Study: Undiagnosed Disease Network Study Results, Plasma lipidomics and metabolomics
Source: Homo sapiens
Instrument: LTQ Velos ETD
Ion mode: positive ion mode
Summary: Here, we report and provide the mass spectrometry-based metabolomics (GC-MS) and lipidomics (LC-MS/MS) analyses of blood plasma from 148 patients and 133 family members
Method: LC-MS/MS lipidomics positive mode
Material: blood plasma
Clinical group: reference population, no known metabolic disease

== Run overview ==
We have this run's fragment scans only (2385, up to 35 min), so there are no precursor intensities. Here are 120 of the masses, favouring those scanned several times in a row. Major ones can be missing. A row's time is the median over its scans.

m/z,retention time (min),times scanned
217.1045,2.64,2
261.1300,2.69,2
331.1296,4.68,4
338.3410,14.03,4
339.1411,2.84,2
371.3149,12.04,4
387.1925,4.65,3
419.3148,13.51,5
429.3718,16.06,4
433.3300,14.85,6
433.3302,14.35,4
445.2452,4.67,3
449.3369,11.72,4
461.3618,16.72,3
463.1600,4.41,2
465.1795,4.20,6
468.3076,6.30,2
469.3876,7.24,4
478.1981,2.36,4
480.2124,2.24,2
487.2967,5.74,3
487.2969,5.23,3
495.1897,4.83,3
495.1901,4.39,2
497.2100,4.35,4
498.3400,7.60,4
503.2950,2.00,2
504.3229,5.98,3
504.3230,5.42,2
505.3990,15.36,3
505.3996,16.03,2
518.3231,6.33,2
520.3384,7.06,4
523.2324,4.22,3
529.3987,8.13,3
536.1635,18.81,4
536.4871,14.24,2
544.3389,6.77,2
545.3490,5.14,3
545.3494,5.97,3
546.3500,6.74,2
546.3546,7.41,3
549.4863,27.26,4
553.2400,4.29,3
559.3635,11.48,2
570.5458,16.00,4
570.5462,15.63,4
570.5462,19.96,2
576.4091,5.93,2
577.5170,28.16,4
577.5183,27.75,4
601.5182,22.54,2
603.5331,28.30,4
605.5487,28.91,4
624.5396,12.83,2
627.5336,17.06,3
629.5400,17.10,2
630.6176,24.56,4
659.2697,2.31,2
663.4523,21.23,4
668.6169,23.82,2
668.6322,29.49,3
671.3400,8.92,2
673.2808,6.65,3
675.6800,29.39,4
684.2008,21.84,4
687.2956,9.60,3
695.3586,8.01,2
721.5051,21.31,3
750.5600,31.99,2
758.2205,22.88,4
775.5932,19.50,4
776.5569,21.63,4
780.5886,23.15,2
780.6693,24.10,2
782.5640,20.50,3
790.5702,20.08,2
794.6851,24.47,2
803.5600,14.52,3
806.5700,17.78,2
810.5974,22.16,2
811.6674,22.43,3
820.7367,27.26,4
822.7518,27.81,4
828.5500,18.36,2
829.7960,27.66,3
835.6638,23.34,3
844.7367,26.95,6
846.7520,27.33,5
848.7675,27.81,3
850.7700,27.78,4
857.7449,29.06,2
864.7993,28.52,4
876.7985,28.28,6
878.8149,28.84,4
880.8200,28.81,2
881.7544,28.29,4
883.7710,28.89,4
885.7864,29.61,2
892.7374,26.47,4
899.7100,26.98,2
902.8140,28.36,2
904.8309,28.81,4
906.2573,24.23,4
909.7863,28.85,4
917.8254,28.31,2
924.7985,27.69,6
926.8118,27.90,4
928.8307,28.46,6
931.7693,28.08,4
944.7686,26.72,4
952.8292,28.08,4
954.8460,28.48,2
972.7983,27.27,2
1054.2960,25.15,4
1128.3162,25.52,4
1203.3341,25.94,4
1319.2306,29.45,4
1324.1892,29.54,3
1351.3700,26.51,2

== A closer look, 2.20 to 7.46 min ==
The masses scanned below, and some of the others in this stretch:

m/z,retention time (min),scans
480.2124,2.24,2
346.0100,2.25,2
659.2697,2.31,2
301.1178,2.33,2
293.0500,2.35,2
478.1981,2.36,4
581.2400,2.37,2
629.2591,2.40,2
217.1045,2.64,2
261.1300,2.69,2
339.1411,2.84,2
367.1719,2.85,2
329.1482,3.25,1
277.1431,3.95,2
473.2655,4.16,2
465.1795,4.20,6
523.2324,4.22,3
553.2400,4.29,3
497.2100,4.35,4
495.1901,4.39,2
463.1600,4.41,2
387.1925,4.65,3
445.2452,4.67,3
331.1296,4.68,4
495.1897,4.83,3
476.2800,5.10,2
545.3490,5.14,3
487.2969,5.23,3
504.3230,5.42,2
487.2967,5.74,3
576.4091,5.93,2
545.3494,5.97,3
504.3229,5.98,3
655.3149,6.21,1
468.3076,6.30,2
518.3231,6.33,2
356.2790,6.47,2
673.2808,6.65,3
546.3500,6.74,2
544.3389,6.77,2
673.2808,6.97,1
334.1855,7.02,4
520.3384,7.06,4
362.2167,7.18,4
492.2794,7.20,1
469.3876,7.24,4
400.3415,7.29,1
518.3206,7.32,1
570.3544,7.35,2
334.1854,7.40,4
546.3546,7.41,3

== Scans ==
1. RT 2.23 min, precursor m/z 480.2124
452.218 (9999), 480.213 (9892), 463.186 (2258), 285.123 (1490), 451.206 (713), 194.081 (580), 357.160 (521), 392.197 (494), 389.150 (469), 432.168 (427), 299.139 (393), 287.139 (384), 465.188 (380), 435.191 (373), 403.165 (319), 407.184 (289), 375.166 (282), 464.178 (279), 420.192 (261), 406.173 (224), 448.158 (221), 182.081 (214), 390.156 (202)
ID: C26H30N3O6+; most likely C26H29N3O6 as [M+H]+. No structure assigned.
Peaks:
- 480.213 = precursor
- 463.186 = C26H27N2O6+
- 452.218 = C25H30N3O5+
- 392.197 = C23H26N3O3+
- 389.150 = C23H21N2O4+
- 357.160 = C23H21N2O2+
- 285.123 = C16H17N2O3+
- 194.081 = C10H12NO3+

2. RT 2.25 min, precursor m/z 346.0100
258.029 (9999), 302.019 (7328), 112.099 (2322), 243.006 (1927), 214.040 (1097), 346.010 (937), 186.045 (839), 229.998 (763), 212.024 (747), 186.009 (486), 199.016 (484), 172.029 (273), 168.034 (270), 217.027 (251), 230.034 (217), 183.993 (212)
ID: Formula candidates: C9H13KN3O7S+ 0.17. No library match.

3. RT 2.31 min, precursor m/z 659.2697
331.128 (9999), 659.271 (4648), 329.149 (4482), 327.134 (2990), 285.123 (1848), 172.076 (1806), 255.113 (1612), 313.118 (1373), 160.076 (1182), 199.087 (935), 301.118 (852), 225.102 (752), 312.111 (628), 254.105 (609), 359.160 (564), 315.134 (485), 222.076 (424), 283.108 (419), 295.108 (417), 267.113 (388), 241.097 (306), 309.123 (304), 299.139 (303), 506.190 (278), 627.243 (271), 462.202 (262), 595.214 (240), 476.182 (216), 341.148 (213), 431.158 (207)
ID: Formula candidates: C35H39N4O9+ 0.09. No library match.

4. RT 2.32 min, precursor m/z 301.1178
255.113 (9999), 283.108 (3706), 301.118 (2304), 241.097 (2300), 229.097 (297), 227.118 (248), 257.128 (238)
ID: C16H17N2O4+; most likely C16H16N2O4 as [M+H]+. No structure assigned.
Peaks:
- 301.118 = precursor
- 283.108 = C16H15N2O3+
- 255.113 = C15H15N2O2+
- 241.097 = C14H13N2O2+
Possible structures for C16H16N2O4 [M+H]+ (probability):
- 0.05 C=CC1=C(C)C(=CC2=C(C)C(=CCC(=O)O)C(=O)N2)NC1=O (in silico)
- 0.05 C=CC1=C(C)C(=O)NC1=CC1=C(C)C(=CCC(=O)O)C(=O)N1 (in silico)
- 0.90 something else

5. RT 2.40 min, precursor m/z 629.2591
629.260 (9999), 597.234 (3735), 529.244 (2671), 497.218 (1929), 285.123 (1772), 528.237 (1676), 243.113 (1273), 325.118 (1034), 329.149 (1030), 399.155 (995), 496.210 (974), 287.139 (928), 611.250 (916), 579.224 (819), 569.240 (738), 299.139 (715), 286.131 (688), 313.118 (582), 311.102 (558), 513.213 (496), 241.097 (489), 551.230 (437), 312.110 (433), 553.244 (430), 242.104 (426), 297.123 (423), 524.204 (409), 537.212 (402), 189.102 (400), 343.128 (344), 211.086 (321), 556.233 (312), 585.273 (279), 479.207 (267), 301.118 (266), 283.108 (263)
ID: C34H37N4O8+; most likely C34H36N4O8 as [M+H]+. No structure assigned.
Peaks:
- 629.260 = precursor
- 611.250 = C34H35N4O7+
- 597.234 = C33H33N4O7+
- 579.224 = C33H31N4O6+
- 569.240 = C32H33N4O6+
- 556.233 = C33H34NO7+
- 553.244 = C32H33N4O5+
- 551.230 = C32H31N4O5+
- 537.212 = C31H29N4O5+
- 529.244 = C30H33N4O5+
- 528.237 = C32H34NO6+
- 513.213 = C29H29N4O5+
- 497.218 = C29H29N4O4+
- 496.210 = C31H30NO5+
- 399.155 = C21H23N2O6+
- 343.128 = C18H19N2O5+
- 329.149 = C18H21N2O4+
- 325.118 = C18H17N2O4+
- 313.118 = C17H17N2O4+
- 312.110 = C17H16N2O4+•
- 311.102 = C17H15N2O4+
- 301.118 = C16H17N2O4+
- 299.139 = C17H19N2O3+
- 297.123 = C17H17N2O3+
- 287.139 = C16H19N2O3+
- 286.131 = C16H18N2O3+•
- 285.123 = C16H17N2O3+
- 283.108 = C16H15N2O3+
- 243.113 = C14H15N2O2+
- 242.104 = C14H14N2O2+•
- 241.097 = C14H13N2O2+
- 211.086 = C13H11N2O+
- 189.102 = C11H13N2O+

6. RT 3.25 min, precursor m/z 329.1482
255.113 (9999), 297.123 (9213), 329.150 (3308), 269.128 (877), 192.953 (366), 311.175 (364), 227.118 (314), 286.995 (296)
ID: C18H21N2O4+; most likely C18H20N2O4 as [M+H]+. No structure assigned.
Peaks:
- 329.150 = precursor
- 297.123 = C17H17N2O3+
- 269.128 = C16H17N2O2+
- 255.113 = C15H15N2O2+
Possible structures for C18H20N2O4 [M+H]+ (probability):
- 0.07 C=CC1=C(C)C(=O)NC1=Cc1[nH]c(C=O)c(CCC(=O)OC)c1C
- 0.07 CCC1=C2CCc3c([nH]c(C=O)c3CCC(=O)OC)C=C2NC1=O
- 0.07 C=CC1=C(C)C(=Cc2[nH]c(C=O)c(CCC(=O)OC)c2C)NC1=O
- 0.79 something else

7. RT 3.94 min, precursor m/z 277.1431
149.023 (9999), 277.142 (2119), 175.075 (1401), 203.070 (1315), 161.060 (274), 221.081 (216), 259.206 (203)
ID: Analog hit: Dibutyl phthalate | CCCCOC(=O)c1ccccc1C(=O)OCCCC | [M+H]+ | delta -2.0157 | -H2. 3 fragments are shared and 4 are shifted. So [M+H]+ of C16H20O4. The scaffold is a hypothesis.
Peaks:
- 277.142 = precursor
- 203.070 = C12H11O3+
- 149.023 = C8H5O3+

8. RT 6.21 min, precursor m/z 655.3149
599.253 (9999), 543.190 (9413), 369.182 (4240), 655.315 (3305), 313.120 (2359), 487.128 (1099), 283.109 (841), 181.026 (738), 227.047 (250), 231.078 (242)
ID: Losses from the precursor: C4H8 to 599.253. Formula candidates: C40H44N2NaO5+ 0.19. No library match.

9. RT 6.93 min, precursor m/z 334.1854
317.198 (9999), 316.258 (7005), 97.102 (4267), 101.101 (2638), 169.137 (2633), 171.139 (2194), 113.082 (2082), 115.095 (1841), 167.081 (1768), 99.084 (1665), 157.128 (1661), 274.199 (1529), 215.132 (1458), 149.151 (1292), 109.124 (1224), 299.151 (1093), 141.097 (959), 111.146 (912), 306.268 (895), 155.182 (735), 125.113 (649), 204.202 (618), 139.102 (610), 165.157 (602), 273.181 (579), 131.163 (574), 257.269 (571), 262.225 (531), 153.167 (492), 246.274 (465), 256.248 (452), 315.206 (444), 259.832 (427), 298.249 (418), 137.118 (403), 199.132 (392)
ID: Ion formula C15H28NO7+; adduct and structure open. A better scan would help confirm this.

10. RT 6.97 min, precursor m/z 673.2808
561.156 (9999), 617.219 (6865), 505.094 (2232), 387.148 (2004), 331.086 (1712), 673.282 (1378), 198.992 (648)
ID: Losses from the precursor: C4H8 to 617.219. Formula candidates: C33H46NaO13+ 0.47. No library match.

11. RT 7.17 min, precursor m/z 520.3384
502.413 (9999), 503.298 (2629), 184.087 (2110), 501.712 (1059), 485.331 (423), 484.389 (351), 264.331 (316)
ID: Ion formula C26H51NO7P+; adduct and structure open. A better scan would help confirm this. Much of the strong signal is not assigned to this ion.

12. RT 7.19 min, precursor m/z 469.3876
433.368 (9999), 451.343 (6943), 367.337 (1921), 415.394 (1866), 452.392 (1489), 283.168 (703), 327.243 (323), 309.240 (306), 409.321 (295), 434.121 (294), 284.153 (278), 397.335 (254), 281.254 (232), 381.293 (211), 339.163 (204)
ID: Tentative composition C28H53O5+. A better scan would help confirm this.
Peaks:
- 433.368 = C28H49O3+
- 367.337 = C27H43+

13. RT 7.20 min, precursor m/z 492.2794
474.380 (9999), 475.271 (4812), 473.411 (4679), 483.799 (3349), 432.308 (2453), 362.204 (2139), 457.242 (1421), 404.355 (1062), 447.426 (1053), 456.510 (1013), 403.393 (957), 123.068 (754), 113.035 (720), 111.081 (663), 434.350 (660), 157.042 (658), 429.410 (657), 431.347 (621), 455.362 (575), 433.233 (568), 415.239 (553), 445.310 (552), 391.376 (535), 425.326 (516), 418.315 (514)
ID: Ion formula C23H42NO10+; adduct and structure open. A better scan would help confirm this.

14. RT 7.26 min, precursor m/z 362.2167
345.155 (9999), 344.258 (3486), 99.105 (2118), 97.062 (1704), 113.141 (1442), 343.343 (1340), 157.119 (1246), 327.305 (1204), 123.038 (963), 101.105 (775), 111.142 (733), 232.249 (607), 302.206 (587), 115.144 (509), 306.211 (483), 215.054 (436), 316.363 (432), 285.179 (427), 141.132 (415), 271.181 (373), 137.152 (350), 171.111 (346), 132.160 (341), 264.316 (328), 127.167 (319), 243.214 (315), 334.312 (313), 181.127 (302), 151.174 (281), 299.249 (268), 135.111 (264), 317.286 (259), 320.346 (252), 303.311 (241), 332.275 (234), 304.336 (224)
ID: Ion formula C17H32NO7+; adduct and structure open. A better scan would help confirm this. Much of the strong signal is not assigned to this ion.

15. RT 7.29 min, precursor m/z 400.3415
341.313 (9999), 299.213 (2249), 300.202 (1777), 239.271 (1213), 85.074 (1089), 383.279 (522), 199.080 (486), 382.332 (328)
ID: Ion formula C23H46NO4+; adduct and structure open.

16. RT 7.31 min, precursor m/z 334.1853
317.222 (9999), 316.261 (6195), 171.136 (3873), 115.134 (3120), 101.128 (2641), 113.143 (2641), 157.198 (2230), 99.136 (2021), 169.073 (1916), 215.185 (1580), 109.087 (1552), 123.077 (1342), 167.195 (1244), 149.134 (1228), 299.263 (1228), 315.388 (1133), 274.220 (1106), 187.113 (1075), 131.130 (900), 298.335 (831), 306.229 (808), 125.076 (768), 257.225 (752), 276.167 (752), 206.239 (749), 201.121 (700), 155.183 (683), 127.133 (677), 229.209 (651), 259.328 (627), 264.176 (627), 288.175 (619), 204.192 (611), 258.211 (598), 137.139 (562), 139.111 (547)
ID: Ion formula C15H28NO7+; adduct and structure open. A better scan would help confirm this.

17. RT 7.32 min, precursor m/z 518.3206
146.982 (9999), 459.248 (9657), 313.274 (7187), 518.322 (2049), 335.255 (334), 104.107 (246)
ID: A weak lead: LPC 16:0, C24H50NO7P, [M+Na]+.
Peaks:
- 518.322 = precursor
- 459.248 = C21H41NaO7P+
- 313.274 = C19H37O3+
- 146.982 = C2H5NaO4P+

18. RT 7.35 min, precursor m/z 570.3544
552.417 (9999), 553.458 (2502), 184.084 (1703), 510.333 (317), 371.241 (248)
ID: Ion formula C30H53NO7P+; adduct and structure open. A better scan would help confirm this. Much of the strong signal is not assigned to this ion.

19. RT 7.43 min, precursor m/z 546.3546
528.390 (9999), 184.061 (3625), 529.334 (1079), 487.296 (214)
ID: Tentative composition C28H53NO7P+. A better scan would help confirm this. Much of the strong signal is not assigned to this ion.

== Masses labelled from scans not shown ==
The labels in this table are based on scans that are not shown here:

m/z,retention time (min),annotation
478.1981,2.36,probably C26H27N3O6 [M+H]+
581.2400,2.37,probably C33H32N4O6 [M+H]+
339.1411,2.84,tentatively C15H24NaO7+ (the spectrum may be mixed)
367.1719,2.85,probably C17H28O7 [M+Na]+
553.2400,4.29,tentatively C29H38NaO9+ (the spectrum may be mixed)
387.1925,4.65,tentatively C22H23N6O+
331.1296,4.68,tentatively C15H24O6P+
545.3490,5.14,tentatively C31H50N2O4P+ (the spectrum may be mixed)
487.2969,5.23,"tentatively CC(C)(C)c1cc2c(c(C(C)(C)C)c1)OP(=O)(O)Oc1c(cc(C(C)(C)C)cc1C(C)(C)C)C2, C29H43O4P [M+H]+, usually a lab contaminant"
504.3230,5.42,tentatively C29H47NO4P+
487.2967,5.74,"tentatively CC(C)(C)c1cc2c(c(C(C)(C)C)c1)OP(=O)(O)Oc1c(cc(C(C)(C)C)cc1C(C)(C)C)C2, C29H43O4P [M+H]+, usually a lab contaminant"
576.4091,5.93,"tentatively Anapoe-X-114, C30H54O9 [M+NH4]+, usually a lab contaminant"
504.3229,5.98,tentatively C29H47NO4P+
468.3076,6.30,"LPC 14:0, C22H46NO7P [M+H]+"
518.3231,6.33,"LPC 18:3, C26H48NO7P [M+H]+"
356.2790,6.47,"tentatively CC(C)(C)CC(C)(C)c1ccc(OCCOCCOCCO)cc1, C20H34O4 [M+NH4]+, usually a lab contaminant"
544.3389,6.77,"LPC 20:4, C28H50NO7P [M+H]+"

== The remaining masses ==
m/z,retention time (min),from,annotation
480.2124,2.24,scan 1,probably C26H29N3O6 [M+H]+
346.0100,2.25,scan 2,unassigned
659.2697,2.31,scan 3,unassigned
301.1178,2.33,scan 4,probably C16H16N2O4 [M+H]+
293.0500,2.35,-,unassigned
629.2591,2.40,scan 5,probably C34H36N4O8 [M+H]+
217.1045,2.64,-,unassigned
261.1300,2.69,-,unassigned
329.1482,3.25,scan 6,probably C18H20N2O4 [M+H]+
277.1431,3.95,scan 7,probably C16H20O4 [M+H]+
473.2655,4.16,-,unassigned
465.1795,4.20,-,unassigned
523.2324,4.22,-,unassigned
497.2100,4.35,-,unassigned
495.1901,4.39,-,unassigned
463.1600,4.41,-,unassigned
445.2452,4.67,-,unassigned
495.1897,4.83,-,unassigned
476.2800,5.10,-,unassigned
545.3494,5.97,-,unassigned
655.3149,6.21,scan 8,unassigned
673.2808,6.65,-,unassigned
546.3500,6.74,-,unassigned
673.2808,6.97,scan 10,unassigned
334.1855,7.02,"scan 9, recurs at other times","probably C15H28NO7+ (perhaps background, or a peak's tail)"
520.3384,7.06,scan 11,probably C26H51NO7P+ (the spectrum may be mixed)
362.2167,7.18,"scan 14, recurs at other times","probably C17H32NO7+ (the spectrum may be mixed) (perhaps background, or a peak's tail)"
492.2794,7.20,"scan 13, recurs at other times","probably C23H42NO10+ (perhaps background, or a peak's tail)"
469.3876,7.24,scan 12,tentatively C28H53O5+
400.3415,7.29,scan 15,probably C23H46NO4+
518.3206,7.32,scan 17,"tentatively LPC 16:0, C24H50NO7P [M+Na]+"
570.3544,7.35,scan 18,probably C30H53NO7P+ (the spectrum may be mixed)
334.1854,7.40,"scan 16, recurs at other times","probably C15H28NO7+ (perhaps background, or a peak's tail)"
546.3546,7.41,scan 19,tentatively C28H53NO7P+ (the spectrum may be mixed)